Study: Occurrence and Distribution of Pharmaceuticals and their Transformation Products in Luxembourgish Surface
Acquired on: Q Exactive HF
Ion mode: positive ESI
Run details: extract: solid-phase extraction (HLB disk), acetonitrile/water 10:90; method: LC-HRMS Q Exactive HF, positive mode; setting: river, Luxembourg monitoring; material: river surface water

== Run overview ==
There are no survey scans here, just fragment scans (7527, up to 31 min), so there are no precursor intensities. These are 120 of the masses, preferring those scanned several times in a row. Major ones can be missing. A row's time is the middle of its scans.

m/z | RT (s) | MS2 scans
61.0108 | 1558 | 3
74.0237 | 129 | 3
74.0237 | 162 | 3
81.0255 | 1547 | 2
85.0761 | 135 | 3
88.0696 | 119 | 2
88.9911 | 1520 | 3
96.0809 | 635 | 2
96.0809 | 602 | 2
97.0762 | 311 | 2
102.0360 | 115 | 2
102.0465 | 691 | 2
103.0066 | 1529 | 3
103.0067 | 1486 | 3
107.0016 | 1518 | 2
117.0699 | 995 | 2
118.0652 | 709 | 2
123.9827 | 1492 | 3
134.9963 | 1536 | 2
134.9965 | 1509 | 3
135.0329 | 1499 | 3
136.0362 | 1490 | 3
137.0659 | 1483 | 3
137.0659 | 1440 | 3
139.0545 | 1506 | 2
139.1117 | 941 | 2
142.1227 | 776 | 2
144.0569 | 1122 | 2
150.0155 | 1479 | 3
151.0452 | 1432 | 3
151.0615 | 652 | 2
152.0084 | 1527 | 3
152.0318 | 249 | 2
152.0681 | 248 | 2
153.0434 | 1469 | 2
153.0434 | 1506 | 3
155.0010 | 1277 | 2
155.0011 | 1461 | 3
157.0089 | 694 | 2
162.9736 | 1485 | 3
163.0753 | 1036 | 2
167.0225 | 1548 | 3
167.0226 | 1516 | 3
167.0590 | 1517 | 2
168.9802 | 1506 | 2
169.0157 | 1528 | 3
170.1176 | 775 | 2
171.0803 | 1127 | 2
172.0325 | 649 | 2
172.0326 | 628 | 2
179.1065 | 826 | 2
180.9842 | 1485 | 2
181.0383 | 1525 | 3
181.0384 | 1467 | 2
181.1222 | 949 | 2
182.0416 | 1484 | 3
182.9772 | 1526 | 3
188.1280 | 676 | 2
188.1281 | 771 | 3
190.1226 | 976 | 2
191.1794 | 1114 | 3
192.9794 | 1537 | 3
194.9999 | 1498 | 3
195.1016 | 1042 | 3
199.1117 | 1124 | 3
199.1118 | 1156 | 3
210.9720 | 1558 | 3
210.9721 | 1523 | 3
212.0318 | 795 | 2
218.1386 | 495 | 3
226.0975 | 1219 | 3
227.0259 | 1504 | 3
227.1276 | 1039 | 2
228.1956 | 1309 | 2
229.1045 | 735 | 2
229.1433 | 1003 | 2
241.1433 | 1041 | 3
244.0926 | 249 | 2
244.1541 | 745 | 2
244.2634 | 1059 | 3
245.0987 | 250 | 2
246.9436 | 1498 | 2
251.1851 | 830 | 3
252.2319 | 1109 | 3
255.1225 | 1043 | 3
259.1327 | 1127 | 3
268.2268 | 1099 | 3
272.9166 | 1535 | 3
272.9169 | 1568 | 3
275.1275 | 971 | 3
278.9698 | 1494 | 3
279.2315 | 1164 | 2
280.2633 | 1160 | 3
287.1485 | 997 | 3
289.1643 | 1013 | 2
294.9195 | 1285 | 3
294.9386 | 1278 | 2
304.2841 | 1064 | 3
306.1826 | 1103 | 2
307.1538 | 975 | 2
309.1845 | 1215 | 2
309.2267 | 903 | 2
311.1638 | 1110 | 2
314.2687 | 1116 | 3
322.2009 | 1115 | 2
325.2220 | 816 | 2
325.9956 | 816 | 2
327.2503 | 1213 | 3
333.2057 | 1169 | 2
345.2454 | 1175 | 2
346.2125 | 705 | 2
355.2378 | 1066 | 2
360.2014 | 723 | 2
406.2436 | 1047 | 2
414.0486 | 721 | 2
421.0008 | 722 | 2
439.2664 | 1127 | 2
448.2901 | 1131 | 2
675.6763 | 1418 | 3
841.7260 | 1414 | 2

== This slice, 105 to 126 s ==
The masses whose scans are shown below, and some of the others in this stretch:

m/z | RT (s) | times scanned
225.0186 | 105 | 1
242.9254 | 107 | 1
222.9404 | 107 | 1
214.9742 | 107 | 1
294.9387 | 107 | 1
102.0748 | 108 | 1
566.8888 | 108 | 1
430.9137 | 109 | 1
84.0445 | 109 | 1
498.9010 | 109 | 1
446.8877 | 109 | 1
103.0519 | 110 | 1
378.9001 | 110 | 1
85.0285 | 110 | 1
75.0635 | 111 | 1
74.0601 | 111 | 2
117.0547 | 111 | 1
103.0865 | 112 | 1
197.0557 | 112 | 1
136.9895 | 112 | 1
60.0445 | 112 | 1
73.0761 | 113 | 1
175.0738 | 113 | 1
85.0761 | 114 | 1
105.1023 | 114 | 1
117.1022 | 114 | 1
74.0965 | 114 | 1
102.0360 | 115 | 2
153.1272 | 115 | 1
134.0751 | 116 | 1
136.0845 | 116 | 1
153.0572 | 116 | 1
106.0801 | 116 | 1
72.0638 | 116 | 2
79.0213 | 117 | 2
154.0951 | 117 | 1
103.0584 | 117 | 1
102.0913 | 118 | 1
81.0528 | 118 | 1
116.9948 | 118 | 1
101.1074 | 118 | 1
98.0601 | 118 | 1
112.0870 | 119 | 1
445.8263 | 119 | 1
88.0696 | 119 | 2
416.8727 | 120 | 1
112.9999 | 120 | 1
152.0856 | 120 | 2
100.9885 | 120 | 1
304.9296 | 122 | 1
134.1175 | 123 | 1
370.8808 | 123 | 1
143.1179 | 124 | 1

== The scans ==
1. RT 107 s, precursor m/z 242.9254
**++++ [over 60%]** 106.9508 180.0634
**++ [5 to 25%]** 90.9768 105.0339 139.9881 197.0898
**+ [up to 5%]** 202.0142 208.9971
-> Reads as inorganic or metal-containing ion. A better scan would help confirm this.

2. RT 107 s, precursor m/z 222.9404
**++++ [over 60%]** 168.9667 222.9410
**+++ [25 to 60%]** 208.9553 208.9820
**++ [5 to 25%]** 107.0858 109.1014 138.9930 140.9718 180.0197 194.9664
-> Formula: undetermined. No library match.

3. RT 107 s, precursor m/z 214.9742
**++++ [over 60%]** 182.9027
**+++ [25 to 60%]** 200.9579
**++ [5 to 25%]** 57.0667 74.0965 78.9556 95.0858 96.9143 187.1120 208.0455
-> Formula: undetermined. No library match.

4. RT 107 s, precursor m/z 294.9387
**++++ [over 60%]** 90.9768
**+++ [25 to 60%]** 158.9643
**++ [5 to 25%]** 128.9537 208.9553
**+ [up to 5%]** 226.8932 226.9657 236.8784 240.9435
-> Reads as salt cluster ion.

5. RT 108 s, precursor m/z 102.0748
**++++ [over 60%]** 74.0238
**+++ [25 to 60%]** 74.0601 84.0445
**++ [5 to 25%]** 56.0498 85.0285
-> Formula: undetermined. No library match.

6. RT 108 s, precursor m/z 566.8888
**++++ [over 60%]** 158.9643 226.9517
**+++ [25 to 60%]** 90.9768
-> Reads as salt cluster ion.

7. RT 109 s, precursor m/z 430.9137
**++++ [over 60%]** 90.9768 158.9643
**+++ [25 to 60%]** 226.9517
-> Reads as salt cluster ion.

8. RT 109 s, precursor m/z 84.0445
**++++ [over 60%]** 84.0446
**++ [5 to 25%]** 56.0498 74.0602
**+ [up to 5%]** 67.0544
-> Ion C4H6NO+, likely [M+H]+ of C4H5NO; structure open.
Peak assignments:
84.0446: C4H6NO+ (precursor)
56.0498: C3H6N+ loss of CO
Candidates for C4H5NO [M+H]+, with the chance of each:
3-methylideneazetidin-2-one, C=C1CNC1=O: 0.10
allyl isocyanate, C=CCN=C=O: 0.04
3-ethenylaziridin-2-one, C=CC1NC1=O: 0.04
something else: 0.82

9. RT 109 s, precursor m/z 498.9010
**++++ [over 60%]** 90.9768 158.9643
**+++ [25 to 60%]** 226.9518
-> Reads as salt cluster ion.

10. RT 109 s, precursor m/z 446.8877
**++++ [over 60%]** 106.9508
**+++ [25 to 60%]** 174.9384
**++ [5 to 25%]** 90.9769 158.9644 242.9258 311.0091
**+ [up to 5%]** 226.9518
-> Reads as inorganic or metal-containing ion.

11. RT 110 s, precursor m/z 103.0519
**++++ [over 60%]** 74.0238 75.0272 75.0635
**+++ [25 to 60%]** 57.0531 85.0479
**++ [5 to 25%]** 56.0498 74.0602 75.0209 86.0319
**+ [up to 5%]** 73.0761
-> Precursor loses C2H4 to 75.0209. Small ions: 74.0238 C2H4NO2+, 56.0498 C3H6N+. Formula: undetermined. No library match.

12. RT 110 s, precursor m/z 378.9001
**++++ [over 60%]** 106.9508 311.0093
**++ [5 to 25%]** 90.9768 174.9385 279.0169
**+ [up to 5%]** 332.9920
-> Reads as inorganic or metal-containing ion. A better scan would help confirm this.

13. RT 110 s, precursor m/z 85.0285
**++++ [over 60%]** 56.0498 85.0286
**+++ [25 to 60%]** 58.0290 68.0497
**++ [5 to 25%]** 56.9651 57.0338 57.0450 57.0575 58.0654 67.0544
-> The ion is C4H5O2+. May be an in-source fragment.

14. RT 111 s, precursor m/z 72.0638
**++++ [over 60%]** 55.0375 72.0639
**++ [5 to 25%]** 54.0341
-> The ion is C3H7N2+. What was isolated is the M+1 isotope of that ion.

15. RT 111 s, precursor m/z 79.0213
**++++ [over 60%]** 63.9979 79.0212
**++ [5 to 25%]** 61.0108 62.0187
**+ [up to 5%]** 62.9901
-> Best structure, with high confidence: Dimethyl sulfoxide, C[S+](C)[O-] (C2H6OS, [M+H]+).
Peak assignments:
79.0212: C2H7OS+ (precursor)
61.0108: C2H5S+ loss of H2O
Candidates for C2H6OS [M+H]+, with the chance of each:
Dimethyl sulfoxide, C[S+](C)[O-]: 0.90
something else: 0.10

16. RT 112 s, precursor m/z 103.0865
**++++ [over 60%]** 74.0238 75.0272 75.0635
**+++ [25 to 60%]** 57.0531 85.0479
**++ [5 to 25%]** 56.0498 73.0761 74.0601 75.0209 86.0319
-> The ion is C4H11N2O+. This ion alone may not settle the call. Some main peaks are unassigned, so the spectrum may be mixed.

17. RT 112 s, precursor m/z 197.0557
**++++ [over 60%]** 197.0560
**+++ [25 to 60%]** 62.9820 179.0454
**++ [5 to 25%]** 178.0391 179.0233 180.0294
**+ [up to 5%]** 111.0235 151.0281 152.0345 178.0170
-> Precursor loses NH3 to 180.0294, H2O to 179.0454. Formula: undetermined. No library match.

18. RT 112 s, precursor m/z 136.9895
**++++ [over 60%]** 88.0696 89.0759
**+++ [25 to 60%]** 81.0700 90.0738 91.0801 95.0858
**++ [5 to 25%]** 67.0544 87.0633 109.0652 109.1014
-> Formula: undetermined. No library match.

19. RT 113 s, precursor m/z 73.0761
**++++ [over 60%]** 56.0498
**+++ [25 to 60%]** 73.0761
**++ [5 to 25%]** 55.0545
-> Ion C3H9N2+, likely [M+H]+ of C3H8N2; structure open. A better scan would help confirm this.
Peak assignments:
73.0761: C3H9N2+ (precursor)
56.0498: C3H6N+ loss of NH3

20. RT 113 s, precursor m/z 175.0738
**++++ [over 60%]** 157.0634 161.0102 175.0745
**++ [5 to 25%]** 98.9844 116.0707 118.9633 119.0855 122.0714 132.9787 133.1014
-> Precursor loses H2O to 157.0634. Small ions: 122.0714 C6H8N3+, 119.0855 C9H11+. Formula: undetermined. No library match.

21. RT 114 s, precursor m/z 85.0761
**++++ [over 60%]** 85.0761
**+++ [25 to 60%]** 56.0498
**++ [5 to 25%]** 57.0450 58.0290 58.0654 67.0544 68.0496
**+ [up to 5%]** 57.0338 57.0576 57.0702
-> Ion C4H9N2+, likely [M+H]+ of C4H8N2; structure open.
Peak assignments:
85.0761: C4H9N2+ (precursor)
68.0496: C4H6N+ loss of NH3
58.0654: C3H8N+ loss of HCN
57.0450: C2H5N2+ loss of C2H4
56.0498: C3H6N+ loss of CH3N

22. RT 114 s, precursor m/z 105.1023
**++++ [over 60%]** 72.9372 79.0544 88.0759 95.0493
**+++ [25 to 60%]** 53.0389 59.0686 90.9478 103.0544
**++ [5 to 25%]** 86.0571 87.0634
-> Ion C4H13N2O+, likely [M+H]+ of C4H12N2O; structure open.

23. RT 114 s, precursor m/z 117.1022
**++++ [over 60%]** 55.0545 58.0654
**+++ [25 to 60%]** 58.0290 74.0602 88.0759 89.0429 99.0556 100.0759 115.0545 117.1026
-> Ion C5H13N2O+, likely [M+H]+ of C5H12N2O; structure open.
Peak assignments:
117.1026: C5H13N2O+ (precursor)
100.0759: C5H10NO+ loss of NH3
88.0759: C4H10NO+ loss of CH3N
74.0602: C3H8NO+ loss of C2H5N
58.0654: C3H8N+ loss of C2H5NO
58.0290: C2H4NO+ loss of C3H9N
55.0545: C4H7+ loss of CH6N2O

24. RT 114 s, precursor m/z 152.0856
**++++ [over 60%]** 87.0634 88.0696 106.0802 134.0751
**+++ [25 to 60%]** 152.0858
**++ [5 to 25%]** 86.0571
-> Precursor loses H2O to 134.0751, CH2O2 to 106.0802, CH2O2 + H2O to 88.0696. Formula: undetermined. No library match.

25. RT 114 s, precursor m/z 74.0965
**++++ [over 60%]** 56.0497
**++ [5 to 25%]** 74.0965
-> The ion is C4H12N+. A better scan would help confirm this. Some main peaks are unassigned, so the spectrum may be mixed.

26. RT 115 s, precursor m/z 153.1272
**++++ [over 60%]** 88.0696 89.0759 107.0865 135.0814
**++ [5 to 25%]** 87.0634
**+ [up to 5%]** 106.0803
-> Best ion formula, uncertain: C10H17O+. This ion alone may not settle the call. Some main peaks are unassigned, so the spectrum may be mixed.

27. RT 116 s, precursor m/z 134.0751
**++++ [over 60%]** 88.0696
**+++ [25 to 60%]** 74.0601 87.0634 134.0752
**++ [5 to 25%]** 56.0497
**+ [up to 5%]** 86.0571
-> Precursor loses CH2O2 to 88.0696. Small ions: 56.0497 C3H6N+. Formula: undetermined. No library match.

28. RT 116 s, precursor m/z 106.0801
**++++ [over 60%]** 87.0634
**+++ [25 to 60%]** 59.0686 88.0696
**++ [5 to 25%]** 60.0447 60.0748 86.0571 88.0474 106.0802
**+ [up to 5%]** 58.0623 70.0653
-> Precursor loses H2O to 88.0696, CH2O2 to 60.0748. Formula: undetermined. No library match.

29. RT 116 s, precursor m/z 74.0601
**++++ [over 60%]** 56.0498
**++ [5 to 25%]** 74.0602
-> Ion C3H8NO+, likely [M+H]+ of C3H7NO; structure open. A better scan would help confirm this.
Peak assignments:
74.0602: C3H8NO+ (precursor)
56.0498: C3H6N+ loss of H2O
Candidates for C3H7NO [M+H]+, with the chance of each:
Aminoacetone, CC(=O)CN: 0.46
something else: 0.54

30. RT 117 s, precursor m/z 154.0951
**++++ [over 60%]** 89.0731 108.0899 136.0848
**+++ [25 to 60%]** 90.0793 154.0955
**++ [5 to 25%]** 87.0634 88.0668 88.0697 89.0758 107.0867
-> Precursor loses H2O to 136.0848, CH2O2 to 108.0899, CH2O2 + H2O to 90.0793. Formula: undetermined. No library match.

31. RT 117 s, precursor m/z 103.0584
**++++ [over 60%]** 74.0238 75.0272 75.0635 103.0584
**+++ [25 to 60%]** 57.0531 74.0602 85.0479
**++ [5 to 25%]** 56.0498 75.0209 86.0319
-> The ion is C4H8NO2+. What was isolated is the M+1 isotope of that ion.

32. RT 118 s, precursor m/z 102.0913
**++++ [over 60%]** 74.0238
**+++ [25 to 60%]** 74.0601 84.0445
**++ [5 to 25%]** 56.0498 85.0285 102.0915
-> The ion is C5H12NO+. Some main peaks are unassigned, so the spectrum may be mixed.

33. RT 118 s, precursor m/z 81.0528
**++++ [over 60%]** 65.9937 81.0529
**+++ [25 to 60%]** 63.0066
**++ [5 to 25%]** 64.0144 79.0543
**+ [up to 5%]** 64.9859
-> Best ion formula, uncertain: C5H6N+. What was isolated is the M+1 isotope of that ion.

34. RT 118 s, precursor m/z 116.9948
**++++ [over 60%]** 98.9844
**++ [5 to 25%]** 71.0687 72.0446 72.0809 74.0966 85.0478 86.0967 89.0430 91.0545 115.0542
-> Precursor loses H2O to 98.9844. Formula: undetermined. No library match.

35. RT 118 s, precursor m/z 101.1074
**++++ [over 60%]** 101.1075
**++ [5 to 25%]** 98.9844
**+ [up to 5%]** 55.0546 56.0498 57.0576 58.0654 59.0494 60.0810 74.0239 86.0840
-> The ion is C5H13N2+.
Peak assignments:
101.1075: C5H13N2+ (precursor)
60.0810: C3H10N+ loss of C2H3N
58.0654: C3H8N+ loss of C2H5N
56.0498: C3H6N+ loss of C2H7N
55.0546: C4H7+ loss of CH6N2

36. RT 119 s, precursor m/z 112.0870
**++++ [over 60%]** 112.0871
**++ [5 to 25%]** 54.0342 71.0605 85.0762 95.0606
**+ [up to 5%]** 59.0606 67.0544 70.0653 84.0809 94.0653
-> The ion is C5H10N3+.
Peak assignments:
112.0871: C5H10N3+ (precursor)
95.0606: C5H7N2+ loss of NH3
85.0762: C4H9N2+ loss of HCN
71.0605: C3H7N2+ loss of C2H3N
70.0653: C4H8N+ loss of CH2N2
59.0606: C2H7N2+ loss of C3H3N
54.0342: C3H4N+ loss of C2H6N2

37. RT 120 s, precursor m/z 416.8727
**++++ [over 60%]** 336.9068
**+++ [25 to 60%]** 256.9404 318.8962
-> Reads as inorganic or metal-containing ion.

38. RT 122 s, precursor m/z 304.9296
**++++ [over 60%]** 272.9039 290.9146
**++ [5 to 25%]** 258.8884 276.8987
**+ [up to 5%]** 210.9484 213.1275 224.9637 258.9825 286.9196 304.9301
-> Ion C8H9Cl3O4P+, likely [M+H]+ of C8H8Cl3O4P; structure open.
Peak assignments:
304.9301: C8H9Cl3O4P+ (precursor)
290.9146: C7H7Cl3O4P+ loss of CH2
286.9196: C8H7Cl3O3P+ loss of H2O
276.8987: C6H5Cl3O4P+ loss of C2H4
272.9039: C7H5Cl3O3P+ loss of CH4O
258.8884: C6H3Cl3O3P+ loss of C2H6O
Candidates for C8H8Cl3O4P [M+H]+, with the chance of each:
dimethyl (2,4,5-trichlorophenyl) phosphate, COP(=O)(OC)Oc1cc(Cl)c(Cl)cc1Cl: 0.12
something else: 0.88

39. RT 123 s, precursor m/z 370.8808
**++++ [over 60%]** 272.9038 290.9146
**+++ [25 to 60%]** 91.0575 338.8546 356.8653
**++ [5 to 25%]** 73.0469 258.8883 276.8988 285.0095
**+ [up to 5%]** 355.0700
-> Reads as inorganic or metal-containing ion.

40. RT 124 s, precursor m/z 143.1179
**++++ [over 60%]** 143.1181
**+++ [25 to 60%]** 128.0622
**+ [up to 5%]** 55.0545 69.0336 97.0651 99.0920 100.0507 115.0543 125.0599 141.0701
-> Best ion formula, uncertain: C7H15N2O+. This ion alone may not settle the call.

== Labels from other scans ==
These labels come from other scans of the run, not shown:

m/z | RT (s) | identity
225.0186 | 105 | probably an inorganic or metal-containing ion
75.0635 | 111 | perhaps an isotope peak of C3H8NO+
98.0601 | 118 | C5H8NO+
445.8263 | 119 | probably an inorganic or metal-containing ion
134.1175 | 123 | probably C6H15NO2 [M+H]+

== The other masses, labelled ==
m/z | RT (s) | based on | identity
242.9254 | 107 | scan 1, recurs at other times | probably an inorganic or metal-containing ion (perhaps background, or a peak's tail)
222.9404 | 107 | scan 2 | no label
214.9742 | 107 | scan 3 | no label
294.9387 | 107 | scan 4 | probably a salt cluster ion
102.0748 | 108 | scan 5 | no label
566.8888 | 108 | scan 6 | probably a salt cluster ion
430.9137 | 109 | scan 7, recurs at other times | probably a salt cluster ion (perhaps background, or a peak's tail)
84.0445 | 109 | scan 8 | probably C4H5NO [M+H]+
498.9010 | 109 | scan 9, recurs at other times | probably a salt cluster ion (perhaps background, or a peak's tail)
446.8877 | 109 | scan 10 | probably an inorganic or metal-containing ion
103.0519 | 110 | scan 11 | no label
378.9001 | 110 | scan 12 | probably an inorganic or metal-containing ion
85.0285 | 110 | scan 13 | probably C4H5O2+
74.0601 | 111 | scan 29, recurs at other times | probably C3H7NO [M+H]+ (perhaps background, or a peak's tail)
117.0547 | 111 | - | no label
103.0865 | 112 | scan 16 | probably C4H11N2O+ (the spectrum may be mixed)
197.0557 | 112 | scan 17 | no label
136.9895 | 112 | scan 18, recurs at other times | no label (perhaps background, or a peak's tail)
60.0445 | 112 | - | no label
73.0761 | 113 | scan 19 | probably C3H8N2 [M+H]+
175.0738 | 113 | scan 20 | no label
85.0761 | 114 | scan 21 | probably C4H8N2 [M+H]+
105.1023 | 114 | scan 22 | probably C4H12N2O [M+H]+
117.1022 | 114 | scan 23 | probably C5H12N2O [M+H]+
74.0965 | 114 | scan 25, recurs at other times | probably C4H12N+ (the spectrum may be mixed) (perhaps background, or a peak's tail)
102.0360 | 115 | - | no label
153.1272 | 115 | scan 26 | tentatively C10H17O+ (the spectrum may be mixed)
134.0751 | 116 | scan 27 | no label
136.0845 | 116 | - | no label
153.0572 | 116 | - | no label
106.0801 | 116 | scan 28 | no label
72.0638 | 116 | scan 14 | perhaps an isotope peak of C3H7N2+
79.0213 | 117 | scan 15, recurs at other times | Dimethyl sulfoxide, C2H6OS [M+H]+, usually a lab contaminant (perhaps background, or a peak's tail)
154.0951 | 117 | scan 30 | no label
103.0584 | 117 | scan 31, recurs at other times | perhaps an isotope peak of C4H8NO2+ (perhaps background, or a peak's tail)
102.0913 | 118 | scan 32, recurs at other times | probably C5H12NO+ (the spectrum may be mixed) (perhaps background, or a peak's tail)
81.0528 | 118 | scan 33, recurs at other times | perhaps an isotope peak of C5H6N+ (perhaps background, or a peak's tail)
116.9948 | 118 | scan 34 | no label
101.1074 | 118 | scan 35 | C5H13N2+
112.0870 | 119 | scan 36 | C5H10N3+
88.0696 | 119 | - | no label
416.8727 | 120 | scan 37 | probably an inorganic or metal-containing ion
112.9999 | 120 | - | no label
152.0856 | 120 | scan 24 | no label
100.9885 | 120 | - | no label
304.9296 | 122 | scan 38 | probably C8H8Cl3O4P [M+H]+
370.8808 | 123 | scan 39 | probably an inorganic or metal-containing ion
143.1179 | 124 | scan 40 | tentatively C7H15N2O+